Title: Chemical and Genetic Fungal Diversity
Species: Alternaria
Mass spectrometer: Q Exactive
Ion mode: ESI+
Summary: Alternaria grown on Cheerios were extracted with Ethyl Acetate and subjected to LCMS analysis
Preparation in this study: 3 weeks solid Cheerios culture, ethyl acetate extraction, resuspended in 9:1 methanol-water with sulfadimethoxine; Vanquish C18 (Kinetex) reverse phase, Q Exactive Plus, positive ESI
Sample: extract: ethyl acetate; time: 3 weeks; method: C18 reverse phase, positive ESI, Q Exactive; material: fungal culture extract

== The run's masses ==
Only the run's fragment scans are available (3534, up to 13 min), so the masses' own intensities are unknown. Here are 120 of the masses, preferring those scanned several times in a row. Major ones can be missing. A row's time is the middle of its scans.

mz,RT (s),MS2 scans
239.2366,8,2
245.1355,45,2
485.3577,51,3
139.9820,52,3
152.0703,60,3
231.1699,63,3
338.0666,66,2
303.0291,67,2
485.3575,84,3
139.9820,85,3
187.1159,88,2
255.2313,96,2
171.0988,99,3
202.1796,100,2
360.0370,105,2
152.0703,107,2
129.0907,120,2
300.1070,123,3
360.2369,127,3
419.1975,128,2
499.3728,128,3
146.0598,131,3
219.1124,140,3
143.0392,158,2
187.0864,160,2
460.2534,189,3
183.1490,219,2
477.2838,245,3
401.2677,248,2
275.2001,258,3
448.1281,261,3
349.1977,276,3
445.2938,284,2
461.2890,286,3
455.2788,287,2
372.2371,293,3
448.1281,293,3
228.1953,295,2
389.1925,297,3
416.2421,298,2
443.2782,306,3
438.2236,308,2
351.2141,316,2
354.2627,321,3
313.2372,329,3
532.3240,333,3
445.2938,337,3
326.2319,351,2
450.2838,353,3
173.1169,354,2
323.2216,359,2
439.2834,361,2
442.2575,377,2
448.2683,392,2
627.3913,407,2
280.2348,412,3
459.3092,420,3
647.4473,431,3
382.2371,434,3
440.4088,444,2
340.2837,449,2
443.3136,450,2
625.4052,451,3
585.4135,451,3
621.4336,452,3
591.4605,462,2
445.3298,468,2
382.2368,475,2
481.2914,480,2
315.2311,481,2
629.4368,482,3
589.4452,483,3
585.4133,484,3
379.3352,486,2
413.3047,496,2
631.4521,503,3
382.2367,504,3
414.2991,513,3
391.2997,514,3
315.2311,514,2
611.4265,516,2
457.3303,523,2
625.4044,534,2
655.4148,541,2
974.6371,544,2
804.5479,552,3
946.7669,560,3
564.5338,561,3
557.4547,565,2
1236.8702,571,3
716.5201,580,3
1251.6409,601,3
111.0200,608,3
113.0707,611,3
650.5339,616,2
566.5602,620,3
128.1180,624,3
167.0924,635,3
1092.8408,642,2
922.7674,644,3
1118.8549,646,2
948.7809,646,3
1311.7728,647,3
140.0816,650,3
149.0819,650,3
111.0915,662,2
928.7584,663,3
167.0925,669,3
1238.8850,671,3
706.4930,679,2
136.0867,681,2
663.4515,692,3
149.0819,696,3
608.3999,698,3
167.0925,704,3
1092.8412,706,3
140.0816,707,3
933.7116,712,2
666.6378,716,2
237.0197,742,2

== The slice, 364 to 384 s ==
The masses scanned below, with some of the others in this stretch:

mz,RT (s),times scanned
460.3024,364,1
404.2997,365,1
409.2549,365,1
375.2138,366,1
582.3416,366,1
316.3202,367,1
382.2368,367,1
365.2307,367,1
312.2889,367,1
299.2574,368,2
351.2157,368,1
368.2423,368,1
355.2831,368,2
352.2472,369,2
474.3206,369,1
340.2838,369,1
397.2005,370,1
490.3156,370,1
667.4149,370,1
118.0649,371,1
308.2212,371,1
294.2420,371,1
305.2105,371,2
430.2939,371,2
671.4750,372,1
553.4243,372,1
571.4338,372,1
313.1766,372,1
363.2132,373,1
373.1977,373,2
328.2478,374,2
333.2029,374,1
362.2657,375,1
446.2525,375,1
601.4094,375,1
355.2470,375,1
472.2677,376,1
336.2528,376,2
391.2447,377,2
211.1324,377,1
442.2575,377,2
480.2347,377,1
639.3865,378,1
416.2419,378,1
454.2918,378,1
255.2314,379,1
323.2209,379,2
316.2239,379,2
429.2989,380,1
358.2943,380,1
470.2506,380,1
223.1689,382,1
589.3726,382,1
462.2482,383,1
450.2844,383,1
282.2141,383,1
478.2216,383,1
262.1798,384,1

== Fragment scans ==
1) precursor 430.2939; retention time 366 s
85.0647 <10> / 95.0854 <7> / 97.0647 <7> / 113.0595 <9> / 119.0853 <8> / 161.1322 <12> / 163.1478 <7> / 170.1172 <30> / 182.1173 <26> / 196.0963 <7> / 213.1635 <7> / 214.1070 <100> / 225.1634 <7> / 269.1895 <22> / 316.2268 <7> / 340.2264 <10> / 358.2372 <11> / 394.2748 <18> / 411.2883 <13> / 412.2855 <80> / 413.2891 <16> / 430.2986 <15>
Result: [M+H]+ of C26H39NO4, probably CCC(C)c1c(O)c(C(=O)C2C3C(C)CC(C)CC3C=CC2C2(C)OC2C)c(O)n1C.
Chance of each structure for C26H39NO4 [M+H]+: CCC(C)c1c(O)c(C(=O)C2C3C(C)CC(C)CC3C=CC2C2(C)OC2C)c(O)n1C 0.72; C=C(C(C)O)C1C=CC2CC(C)CC(C)C2C1C(O)=C1C(=O)C(C(C)CC)N(C)C1=O 0.08; CC1=CC2CC(C)CC(C)C2C(C(=O)C2=C(O)C(C(C)C)N(C)C2=O)C1C1(C)OC1C 0.03; something else 0.17
Fragment ions: 430.2986: C26H40NO4+ (precursor); 358.2372: C22H32NO3+ (*C1C=CC2CC(C)CC(C)C2C1C(=O)c1c(O)c(C(C)CC)n(C)c1O); 340.2264: C22H30NO2+ (C4H10O2 lost); 316.2268: C20H30NO2+ (C6H10O2 lost); 269.1895: C19H25O+ (C7H15NO3 lost); 225.1634: C17H21+; 214.1070: C10H16NO4+; 213.1635: C16H21+; 196.0963: C10H14NO3+ (*C(=O)c1c(O)c(C(C)CC)n(C)c1O); 182.1173: C10H16NO2+; 170.1172: C9H16NO2+ (*c1c(O)c(C(C)CC)n(C)c1O); 163.1478: C12H19+; 161.1322: C12H17+; 119.0853: C9H11+; 113.0595: C6H9O2+; 97.0647: C6H9O+; 95.0854: C7H11+; 85.0647: C5H9O+

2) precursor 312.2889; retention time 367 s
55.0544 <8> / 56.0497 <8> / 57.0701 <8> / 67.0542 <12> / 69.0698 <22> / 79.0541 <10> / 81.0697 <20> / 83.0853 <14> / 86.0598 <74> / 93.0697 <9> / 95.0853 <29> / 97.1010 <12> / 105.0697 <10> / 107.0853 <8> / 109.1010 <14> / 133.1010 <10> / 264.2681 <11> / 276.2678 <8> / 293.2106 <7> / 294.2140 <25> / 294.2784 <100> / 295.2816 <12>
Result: Tentatively the lipid SPB 19:2;O2 (C19H37NO2, [M+H]+).
Fragment ions: 294.2784: C19H36NO+ (H2O lost); 276.2678: C19H34N+ (2 H2O lost); 264.2681: C18H34N+ (CH4O2 lost); 133.1010: C10H13+; 109.1010: C8H13+; 107.0853: C8H11+; 105.0697: C8H9+; 97.1010: C7H13+; 95.0853: C7H11+; 93.0697: C7H9+; 86.0598: C4H8NO+; 83.0853: C6H11+; 81.0697: C6H9+; 79.0541: C6H7+; 69.0698: C5H9+; 67.0542: C5H7+; 57.0701: C4H9+; 56.0497: C3H6N+; 55.0544: C4H7+

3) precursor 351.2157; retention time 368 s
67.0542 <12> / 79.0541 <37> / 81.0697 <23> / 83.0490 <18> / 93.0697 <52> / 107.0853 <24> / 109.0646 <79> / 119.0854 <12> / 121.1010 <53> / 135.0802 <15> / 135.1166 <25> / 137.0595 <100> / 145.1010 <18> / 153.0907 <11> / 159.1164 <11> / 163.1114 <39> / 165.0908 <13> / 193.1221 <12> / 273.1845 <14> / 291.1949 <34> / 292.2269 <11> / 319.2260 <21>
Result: Ion formula C20H31O5+; adduct and structure open.
Fragment ions: 291.1949: C18H27O3+ (C2H4O2 lost); 273.1845: C18H25O2+ (C2H6O3 lost); 193.1221: C12H17O2+ (C8H14O3 lost); 165.0908: C10H13O2+ (C10H18O3 lost); 163.1114: C11H15O+ (C9H16O4 lost); 159.1164: C12H15+ (C8H16O5 lost); 153.0907: C9H13O2+ (C11H18O3 lost); 145.1010: C11H13+; 137.0595: C8H9O2+; 135.1166: C10H15+; 135.0802: C9H11O+; 119.0854: C9H11+; 109.0646: C7H9O+; 107.0853: C8H11+; 93.0697: C7H9+; 83.0490: C5H7O+; 81.0697: C6H9+; 79.0541: C6H7+; 67.0542: C5H7+

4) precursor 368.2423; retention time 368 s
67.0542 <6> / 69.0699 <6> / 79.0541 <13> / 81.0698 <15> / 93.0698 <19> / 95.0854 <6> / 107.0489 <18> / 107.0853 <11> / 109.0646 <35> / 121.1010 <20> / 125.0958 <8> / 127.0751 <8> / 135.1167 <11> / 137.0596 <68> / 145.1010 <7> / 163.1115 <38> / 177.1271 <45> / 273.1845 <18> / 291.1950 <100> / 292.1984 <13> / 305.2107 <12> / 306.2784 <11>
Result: Ion C20H34NO5+, likely [M+NH4]+ of C20H30O5; structure open.
Fragment ions: 305.2107: C19H29O3+ (CH5NO2 lost); 291.1950: C18H27O3+ (C2H7NO2 lost); 273.1845: C18H25O2+; 177.1271: C12H17O+ (C8H17NO4 lost); 163.1115: C11H15O+; 145.1010: C11H13+; 137.0596: C8H9O2+; 135.1167: C10H15+; 127.0751: C7H11O2+; 125.0958: C8H13O+; 109.0646: C7H9O+; 107.0853: C8H11+; 107.0489: C7H7O+; 95.0854: C7H11+; 93.0698: C7H9+; 81.0698: C6H9+; 79.0541: C6H7+; 69.0699: C5H9+; 67.0542: C5H7+

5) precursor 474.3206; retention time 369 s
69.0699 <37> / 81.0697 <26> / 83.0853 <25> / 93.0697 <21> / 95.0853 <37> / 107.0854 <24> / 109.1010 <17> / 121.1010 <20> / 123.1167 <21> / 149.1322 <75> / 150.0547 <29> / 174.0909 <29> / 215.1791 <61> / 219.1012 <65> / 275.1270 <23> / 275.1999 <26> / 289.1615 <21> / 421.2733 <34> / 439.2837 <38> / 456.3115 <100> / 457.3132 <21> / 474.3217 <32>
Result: Ion formula C28H44NO5+; adduct and structure open.
Fragment ions: 474.3217: C28H44NO5+ (precursor); 456.3115: C28H42NO4+ (H2O lost); 439.2837: C28H39O4+ (H2O + NH3 lost); 421.2733: C28H37O3+ (2 H2O + NH3 lost); 275.1999: C18H27O2+ (C10H17NO3 lost); 275.1270: C16H19O4+ (C12H25NO lost); 219.1012: C13H15O3+; 215.1791: C16H23+; 174.0909: C11H12NO+; 150.0547: C8H8NO2+; 149.1322: C11H17+; 123.1167: C9H15+; 109.1010: C8H13+; 107.0854: C8H11+; 95.0853: C7H11+; 93.0697: C7H9+; 83.0853: C6H11+; 81.0697: C6H9+; 69.0699: C5H9+

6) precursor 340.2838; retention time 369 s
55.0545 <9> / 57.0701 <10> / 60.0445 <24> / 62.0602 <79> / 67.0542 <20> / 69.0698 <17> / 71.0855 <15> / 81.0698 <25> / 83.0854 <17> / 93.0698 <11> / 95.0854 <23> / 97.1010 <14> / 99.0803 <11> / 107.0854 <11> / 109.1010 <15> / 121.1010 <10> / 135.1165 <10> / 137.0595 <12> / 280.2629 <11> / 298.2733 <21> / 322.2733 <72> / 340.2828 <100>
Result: Ion C20H38NO3+, likely [M+H]+ of C20H37NO3; structure open.
Fragment ions: 340.2828: C20H38NO3+ (precursor); 322.2733: C20H36NO2+ (H2O lost); 298.2733: C18H36NO2+ (C2H2O lost); 280.2629: C18H34NO+ (C2H4O2 lost); 137.0595: C8H9O2+; 135.1165: C10H15+; 109.1010: C8H13+; 107.0854: C8H11+; 99.0803: C6H11O+; 97.1010: C7H13+; 95.0854: C7H11+; 93.0698: C7H9+; 83.0854: C6H11+; 81.0698: C6H9+; 71.0855: C5H11+; 69.0698: C5H9+; 67.0542: C5H7+; 62.0602: C2H8NO+; 60.0445: C2H6NO+; 57.0701: C4H9+; 55.0545: C4H7+

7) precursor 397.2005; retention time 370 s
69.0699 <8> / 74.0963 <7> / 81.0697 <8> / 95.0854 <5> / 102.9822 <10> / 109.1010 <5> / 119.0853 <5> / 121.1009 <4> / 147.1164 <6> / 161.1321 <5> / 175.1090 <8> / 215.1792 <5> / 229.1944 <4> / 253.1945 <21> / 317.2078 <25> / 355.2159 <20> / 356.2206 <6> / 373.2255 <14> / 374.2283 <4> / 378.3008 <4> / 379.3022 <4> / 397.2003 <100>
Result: Tentative composition C24H29O5+. This ion alone may not settle the call.

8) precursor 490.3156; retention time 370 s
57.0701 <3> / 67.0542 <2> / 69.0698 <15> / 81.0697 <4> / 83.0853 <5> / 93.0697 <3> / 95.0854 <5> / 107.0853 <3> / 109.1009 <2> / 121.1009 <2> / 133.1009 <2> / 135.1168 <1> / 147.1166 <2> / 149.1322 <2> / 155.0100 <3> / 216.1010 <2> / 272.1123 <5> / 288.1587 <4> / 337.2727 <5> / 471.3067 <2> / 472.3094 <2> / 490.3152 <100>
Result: Tentative composition C28H44NO6+.
Fragment ions: 490.3152: C28H44NO6+ (precursor); 337.2727: C21H37O3+ (C7H7NO3 lost); 288.1587: C17H22NO3+; 272.1123: C12H18NO6+; 216.1010: C13H14NO2+; 149.1322: C11H17+; 147.1166: C11H15+; 135.1168: C10H15+; 133.1009: C10H13+; 109.1009: C8H13+; 107.0853: C8H11+; 95.0854: C7H11+; 93.0697: C7H9+; 83.0853: C6H11+; 81.0697: C6H9+; 69.0698: C5H9+; 67.0542: C5H7+; 57.0701: C4H9+

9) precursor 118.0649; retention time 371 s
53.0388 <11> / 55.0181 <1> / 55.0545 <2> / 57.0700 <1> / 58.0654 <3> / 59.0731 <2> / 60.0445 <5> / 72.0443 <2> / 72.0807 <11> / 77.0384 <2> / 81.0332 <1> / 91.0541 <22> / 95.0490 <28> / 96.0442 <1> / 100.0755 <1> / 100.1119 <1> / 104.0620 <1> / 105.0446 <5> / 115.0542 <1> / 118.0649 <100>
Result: Tentative composition C8H8N+.

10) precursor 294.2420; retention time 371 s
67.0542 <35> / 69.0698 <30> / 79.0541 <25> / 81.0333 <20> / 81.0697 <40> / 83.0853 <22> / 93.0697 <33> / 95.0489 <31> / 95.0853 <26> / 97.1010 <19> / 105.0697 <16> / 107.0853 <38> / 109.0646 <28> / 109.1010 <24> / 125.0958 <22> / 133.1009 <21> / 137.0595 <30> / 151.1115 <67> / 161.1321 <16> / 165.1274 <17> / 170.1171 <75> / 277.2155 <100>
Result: Ion formula C18H32NO2+; adduct and structure open.
Fragment ions: 277.2155: C18H29O2+ (NH3 lost); 170.1171: C9H16NO2+ (C9H16 lost); 165.1274: C11H17O+ (C7H15NO lost); 161.1321: C12H17+ (C6H15NO2 lost); 151.1115: C10H15O+ (C8H17NO lost); 137.0595: C8H9O2+ (C10H23N lost); 133.1009: C10H13+ (C8H19NO2 lost); 125.0958: C8H13O+ (C10H19NO lost); 109.1010: C8H13+ (C10H19NO2 lost); 109.0646: C7H9O+ (C11H23NO lost); 107.0853: C8H11+ (C10H21NO2 lost); 105.0697: C8H9+ (C10H23NO2 lost); 97.1010: C7H13+ (C11H19NO2 lost); 95.0853: C7H11+ (C11H21NO2 lost); 95.0489: C6H7O+ (C12H25NO lost); 93.0697: C7H9+; 83.0853: C6H11+; 81.0697: C6H9+; 81.0333: C5H5O+; 79.0541: C6H7+; 69.0698: C5H9+; 67.0542: C5H7+

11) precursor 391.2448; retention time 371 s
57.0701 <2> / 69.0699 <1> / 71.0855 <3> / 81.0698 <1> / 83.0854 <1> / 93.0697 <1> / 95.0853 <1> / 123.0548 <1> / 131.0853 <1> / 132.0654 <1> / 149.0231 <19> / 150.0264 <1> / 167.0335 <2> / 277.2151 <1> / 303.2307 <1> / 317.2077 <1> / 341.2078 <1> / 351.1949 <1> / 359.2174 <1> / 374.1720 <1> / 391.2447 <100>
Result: Ion C21H36NaO5+, likely [M+Na]+ of C21H36O5; structure open. A better scan would help confirm this.
Fragment ions: 391.2447: C21H36NaO5+ (precursor); 317.2077: C18H30NaO3+ (C3H6O2 lost); 167.0335: C8H7O4+; 149.0231: C8H5O3+; 131.0853: C10H11+; 81.0698: C6H9+; 71.0855: C5H11+; 69.0699: C5H9+; 57.0701: C4H9+

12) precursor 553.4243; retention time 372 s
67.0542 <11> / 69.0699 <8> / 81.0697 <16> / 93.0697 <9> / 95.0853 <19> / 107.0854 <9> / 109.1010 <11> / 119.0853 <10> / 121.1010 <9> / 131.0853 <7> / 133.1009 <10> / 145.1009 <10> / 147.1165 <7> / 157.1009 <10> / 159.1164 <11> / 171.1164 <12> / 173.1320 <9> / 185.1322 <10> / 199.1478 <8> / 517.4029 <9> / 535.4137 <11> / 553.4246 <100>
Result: Tentative composition C36H57O4+.
Fragment ions: 553.4246: C36H57O4+ (precursor); 535.4137: C36H55O3+ (H2O lost); 517.4029: C36H53O2+ (2 H2O lost); 199.1478: C15H19+; 185.1322: C14H17+; 173.1320: C13H17+; 171.1164: C13H15+; 159.1164: C12H15+; 157.1009: C12H13+; 147.1165: C11H15+; 145.1009: C11H13+; 133.1009: C10H13+; 131.0853: C10H11+; 119.0853: C9H11+; 109.1010: C8H13+; 107.0854: C8H11+; 95.0853: C7H11+; 93.0697: C7H9+; 81.0697: C6H9+; 69.0699: C5H9+; 67.0542: C5H7+

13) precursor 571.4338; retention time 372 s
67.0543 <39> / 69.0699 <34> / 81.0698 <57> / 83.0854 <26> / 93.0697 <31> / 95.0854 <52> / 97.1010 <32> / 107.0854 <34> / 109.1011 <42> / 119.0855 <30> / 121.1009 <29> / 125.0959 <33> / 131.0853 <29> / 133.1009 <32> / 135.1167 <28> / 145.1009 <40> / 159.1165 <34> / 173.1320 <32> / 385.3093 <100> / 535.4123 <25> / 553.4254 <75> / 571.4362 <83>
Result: Ion formula C36H59O5+; adduct and structure open.
Fragment ions: 571.4362: C36H59O5+ (precursor); 553.4254: C36H57O4+ (H2O lost); 535.4123: C36H55O3+ (2 H2O lost); 385.3093: C26H41O2+ (C10H18O3 lost); 173.1320: C13H17+; 159.1165: C12H15+; 145.1009: C11H13+; 135.1167: C10H15+; 133.1009: C10H13+; 131.0853: C10H11+; 125.0959: C8H13O+; 119.0855: C9H11+; 109.1011: C8H13+; 107.0854: C8H11+; 97.1010: C7H13+; 95.0854: C7H11+; 93.0697: C7H9+; 83.0854: C6H11+; 81.0698: C6H9+; 69.0699: C5H9+; 67.0543: C5H7+

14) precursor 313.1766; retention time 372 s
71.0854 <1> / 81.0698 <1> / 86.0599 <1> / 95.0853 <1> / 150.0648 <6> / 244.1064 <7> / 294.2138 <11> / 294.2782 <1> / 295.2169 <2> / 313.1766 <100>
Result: Tentative composition C18H26NaO3+. A better scan would help confirm this.

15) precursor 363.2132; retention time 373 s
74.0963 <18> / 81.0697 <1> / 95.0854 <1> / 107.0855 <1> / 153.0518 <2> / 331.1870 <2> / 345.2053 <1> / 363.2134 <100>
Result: Tentative composition C19H32NaO5+. This ion alone may not settle the call.

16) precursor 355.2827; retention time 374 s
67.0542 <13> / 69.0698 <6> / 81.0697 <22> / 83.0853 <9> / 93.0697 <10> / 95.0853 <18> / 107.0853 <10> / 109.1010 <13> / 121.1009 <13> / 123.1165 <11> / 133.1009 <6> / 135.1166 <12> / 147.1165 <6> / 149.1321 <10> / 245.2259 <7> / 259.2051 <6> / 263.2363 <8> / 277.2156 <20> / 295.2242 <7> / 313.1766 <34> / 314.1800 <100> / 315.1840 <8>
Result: Ion formula C21H39O4+; adduct and structure open.

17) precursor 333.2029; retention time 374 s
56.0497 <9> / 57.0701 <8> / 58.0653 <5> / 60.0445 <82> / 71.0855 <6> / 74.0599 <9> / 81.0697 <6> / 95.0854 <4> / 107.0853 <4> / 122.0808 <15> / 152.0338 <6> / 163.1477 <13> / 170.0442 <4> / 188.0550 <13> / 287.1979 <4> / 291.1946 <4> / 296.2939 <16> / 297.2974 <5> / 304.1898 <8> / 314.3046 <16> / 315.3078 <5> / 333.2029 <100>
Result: Ion formula C18H30NaO4+; adduct and structure open. This ion alone may not settle the call.

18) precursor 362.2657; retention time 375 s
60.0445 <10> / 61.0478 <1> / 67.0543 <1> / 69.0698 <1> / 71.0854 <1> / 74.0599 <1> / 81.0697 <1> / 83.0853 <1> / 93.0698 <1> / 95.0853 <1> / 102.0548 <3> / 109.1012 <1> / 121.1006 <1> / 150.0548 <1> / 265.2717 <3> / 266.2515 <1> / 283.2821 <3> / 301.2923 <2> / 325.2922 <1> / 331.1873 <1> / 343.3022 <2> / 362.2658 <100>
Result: Ion formula C20H37NNaO3+; adduct and structure open. This ion alone may not settle the call.
Fragment ions: 362.2658: C20H37NNaO3+ (precursor); 109.1012: C8H13+; 102.0548: C4H8NO2+; 95.0853: C7H11+; 93.0698: C7H9+; 83.0853: C6H11+; 81.0697: C6H9+; 74.0599: C3H8NO+; 71.0854: C5H11+; 69.0698: C5H9+; 67.0543: C5H7+; 60.0445: C2H6NO+

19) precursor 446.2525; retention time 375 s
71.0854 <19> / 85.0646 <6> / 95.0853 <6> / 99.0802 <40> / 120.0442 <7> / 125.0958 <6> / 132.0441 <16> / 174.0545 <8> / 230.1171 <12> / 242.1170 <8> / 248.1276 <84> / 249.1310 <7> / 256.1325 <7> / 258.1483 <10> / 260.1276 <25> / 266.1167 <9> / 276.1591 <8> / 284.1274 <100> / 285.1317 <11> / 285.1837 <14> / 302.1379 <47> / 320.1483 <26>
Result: Ion C25H36NO6+, likely [M+H]+ of C25H35NO6; structure open.
Fragment ions: 320.1483: C17H22NO5+ (C8H14O lost); 302.1379: C17H20NO4+ (C8H16O2 lost); 285.1837: C19H25O2+ (C6H11NO4 lost); 284.1274: C17H18NO3+ (C8H18O3 lost); 276.1591: C16H22NO3+ (C9H14O3 lost); 260.1276: C15H18NO3+ (C10H18O3 lost); 258.1483: C16H20NO2+ (C9H16O4 lost); 256.1325: C16H18NO2+ (C9H18O4 lost); 248.1276: C14H18NO3+ (C11H18O3 lost); 242.1170: C15H16NO2+; 230.1171: C14H16NO2+; 174.0545: C10H8NO2+; 132.0441: C8H6NO+; 125.0958: C8H13O+; 120.0442: C7H6NO+; 99.0802: C6H11O+; 95.0853: C7H11+; 85.0646: C5H9O+; 71.0854: C5H11+

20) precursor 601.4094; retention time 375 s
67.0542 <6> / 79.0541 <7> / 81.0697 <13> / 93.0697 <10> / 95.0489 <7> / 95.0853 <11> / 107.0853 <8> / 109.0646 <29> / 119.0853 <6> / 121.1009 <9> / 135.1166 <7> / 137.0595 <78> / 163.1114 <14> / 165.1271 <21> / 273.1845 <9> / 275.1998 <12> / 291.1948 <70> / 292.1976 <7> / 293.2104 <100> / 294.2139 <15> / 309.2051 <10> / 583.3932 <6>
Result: Tentative composition C36H57O7+.
Fragment ions: 309.2051: C18H29O4+; 293.2104: C18H29O3+; 291.1948: C18H27O3+; 275.1998: C18H27O2+; 273.1845: C18H25O2+; 165.1271: C11H17O+; 163.1114: C11H15O+; 137.0595: C8H9O2+; 135.1166: C10H15+; 119.0853: C9H11+; 109.0646: C7H9O+; 107.0853: C8H11+; 95.0853: C7H11+; 95.0489: C6H7O+; 93.0697: C7H9+; 81.0697: C6H9+; 79.0541: C6H7+; 67.0542: C5H7+

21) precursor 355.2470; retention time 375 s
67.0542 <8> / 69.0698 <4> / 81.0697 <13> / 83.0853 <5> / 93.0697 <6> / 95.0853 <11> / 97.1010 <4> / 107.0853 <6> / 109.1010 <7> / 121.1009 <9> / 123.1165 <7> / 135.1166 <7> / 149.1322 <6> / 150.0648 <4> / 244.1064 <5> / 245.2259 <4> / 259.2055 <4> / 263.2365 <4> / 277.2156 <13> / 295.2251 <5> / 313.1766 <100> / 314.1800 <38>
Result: Ion C20H35O5+, likely [M+H]+ of C20H34O5; structure open. Much of the strong signal is not assigned to this ion.

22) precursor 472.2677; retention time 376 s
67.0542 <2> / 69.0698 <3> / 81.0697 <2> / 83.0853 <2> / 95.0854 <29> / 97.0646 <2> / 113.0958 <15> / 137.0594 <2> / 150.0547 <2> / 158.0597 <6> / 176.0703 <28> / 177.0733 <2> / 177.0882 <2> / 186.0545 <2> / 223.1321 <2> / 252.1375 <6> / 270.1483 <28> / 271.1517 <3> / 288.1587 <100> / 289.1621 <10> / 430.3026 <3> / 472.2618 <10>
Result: Tentative composition C27H38NO6+.
Fragment ions: 288.1587: C17H22NO3+ (C10H16O3 lost); 270.1483: C17H20NO2+; 252.1375: C17H18NO+; 176.0703: C10H10NO2+; 158.0597: C10H8NO+; 113.0958: C7H13O+; 95.0854: C7H11+

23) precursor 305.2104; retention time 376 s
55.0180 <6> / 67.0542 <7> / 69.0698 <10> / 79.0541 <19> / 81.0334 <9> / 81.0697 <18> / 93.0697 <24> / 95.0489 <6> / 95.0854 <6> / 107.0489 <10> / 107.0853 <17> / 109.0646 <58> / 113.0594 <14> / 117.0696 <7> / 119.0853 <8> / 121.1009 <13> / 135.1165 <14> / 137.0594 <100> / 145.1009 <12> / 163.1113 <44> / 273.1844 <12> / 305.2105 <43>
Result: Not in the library, but it fragments like Nandrolone (CC12CCC3C4CCC(=O)C=C4CCC3C1CCC2O) offset by +30.0106 = +CH2O. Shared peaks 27, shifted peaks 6. Ion C19H29O3+, neutral C19H28O3. Treat the relationship as a lead only.
Fragment ions: 305.2105: C19H29O3+ (precursor); 163.1113: C11H15O+ (C8H14O2 lost); 145.1009: C11H13+ (C8H16O3 lost); 137.0594: C8H9O2+ (C11H20O lost); 135.1165: C10H15+ (C9H14O3 lost); 119.0853: C9H11+ (C10H18O3 lost); 117.0696: C9H9+ (C10H20O3 lost); 113.0594: C6H9O2+ (C13H20O lost); 109.0646: C7H9O+ (C12H20O2 lost); 107.0853: C8H11+ (C11H18O3 lost); 107.0489: C7H7O+ (C12H22O2 lost); 95.0854: C7H11+; 93.0697: C7H9+; 81.0697: C6H9+; 79.0541: C6H7+; 69.0698: C5H9+; 67.0542: C5H7+; 55.0180: C3H3O+

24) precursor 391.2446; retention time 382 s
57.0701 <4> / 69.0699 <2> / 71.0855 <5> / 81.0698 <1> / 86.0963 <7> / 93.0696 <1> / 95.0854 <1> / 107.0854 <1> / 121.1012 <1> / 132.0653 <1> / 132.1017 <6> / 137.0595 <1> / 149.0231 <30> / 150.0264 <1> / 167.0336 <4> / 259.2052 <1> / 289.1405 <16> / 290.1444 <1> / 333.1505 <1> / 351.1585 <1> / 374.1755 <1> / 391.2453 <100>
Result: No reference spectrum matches. No formula scored well. Low-mass fragments fit 132.1017 C6H14NO2+, 86.0963 C5H12N+, 71.0855 C5H11+, 69.0699 C5H9+, 57.0701 C4H9+.

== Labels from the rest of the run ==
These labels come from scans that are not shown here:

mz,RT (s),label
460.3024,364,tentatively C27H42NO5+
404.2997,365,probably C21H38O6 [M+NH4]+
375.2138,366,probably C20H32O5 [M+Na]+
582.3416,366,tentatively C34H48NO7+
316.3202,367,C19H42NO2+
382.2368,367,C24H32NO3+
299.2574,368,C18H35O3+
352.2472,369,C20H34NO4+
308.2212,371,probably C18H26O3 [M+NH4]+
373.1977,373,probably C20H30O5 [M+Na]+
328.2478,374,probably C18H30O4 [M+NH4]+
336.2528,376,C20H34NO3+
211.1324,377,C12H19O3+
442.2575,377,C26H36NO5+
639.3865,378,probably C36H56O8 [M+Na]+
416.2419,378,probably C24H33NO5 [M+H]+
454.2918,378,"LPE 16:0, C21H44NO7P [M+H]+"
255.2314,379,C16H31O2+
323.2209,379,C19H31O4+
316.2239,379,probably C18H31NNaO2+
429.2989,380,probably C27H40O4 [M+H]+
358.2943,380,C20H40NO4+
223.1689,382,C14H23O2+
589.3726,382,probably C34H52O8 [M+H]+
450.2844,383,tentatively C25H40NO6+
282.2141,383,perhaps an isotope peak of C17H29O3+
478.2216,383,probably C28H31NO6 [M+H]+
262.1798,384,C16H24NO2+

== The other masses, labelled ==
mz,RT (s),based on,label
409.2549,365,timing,probably [M+Na]+ of the molecule that gives 404.2997 (C21H38O6)
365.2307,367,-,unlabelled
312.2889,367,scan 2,"tentatively SPB 19:2;O2, C19H37NO2 [M+H]+"
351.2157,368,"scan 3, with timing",probably [M+H]+ of the molecule that gives 368.2423 (C20H30O5)
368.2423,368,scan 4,probably C20H30O5 [M+NH4]+
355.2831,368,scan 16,probably C21H39O4+
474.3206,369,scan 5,C28H44NO5+
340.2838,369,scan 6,probably C20H37NO3 [M+H]+
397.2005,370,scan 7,tentatively C24H29O5+
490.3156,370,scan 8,tentatively C28H44NO6+
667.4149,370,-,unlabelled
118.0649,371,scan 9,tentatively C8H8N+
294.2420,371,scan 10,C18H32NO2+
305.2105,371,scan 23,C19H29O3+
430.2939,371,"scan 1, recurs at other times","likely CCC(C)c1c(O)c(C(=O)C2C3C(C)CC(C)CC3C=CC2C2(C)OC2C)c(O)n1C, C26H39NO4 [M+H]+ (perhaps background, or a peak's tail)"
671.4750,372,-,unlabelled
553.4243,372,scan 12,tentatively C36H57O4+
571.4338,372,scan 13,C36H59O5+
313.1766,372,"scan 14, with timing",probably [M+Na]+ of the molecule that gives 308.2212 (C18H26O3)
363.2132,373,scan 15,tentatively C19H32NaO5+
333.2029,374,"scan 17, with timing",probably [M+Na]+ of the molecule that gives 328.2478 (C18H30O4)
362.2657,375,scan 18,probably C20H37NNaO3+
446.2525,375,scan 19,probably C25H35NO6 [M+H]+
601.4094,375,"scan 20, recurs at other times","tentatively C36H57O7+ (perhaps background, or a peak's tail)"
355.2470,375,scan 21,probably C20H34O5 [M+H]+ (the spectrum may be mixed)
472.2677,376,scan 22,tentatively C27H38NO6+
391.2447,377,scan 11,probably C21H36O5 [M+Na]+
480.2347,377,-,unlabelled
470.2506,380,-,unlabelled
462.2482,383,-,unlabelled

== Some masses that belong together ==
- At 365 s, 2 masses probably come from one molecule, C21H38O6: 404.2997 [M+NH4]+ and 409.2549 [M+Na]+.
- At 368 s, 2 masses probably come from one molecule, C20H30O5: 368.2423 [M+NH4]+ and 351.2157 [M+H]+.
- At 371 s, 2 masses probably come from one molecule, C18H26O3: 308.2212 [M+NH4]+ and 313.1766 [M+Na]+.
- At 374 s, 2 masses probably come from one molecule, C18H30O4: 328.2478 [M+NH4]+ and 333.2029 [M+Na]+.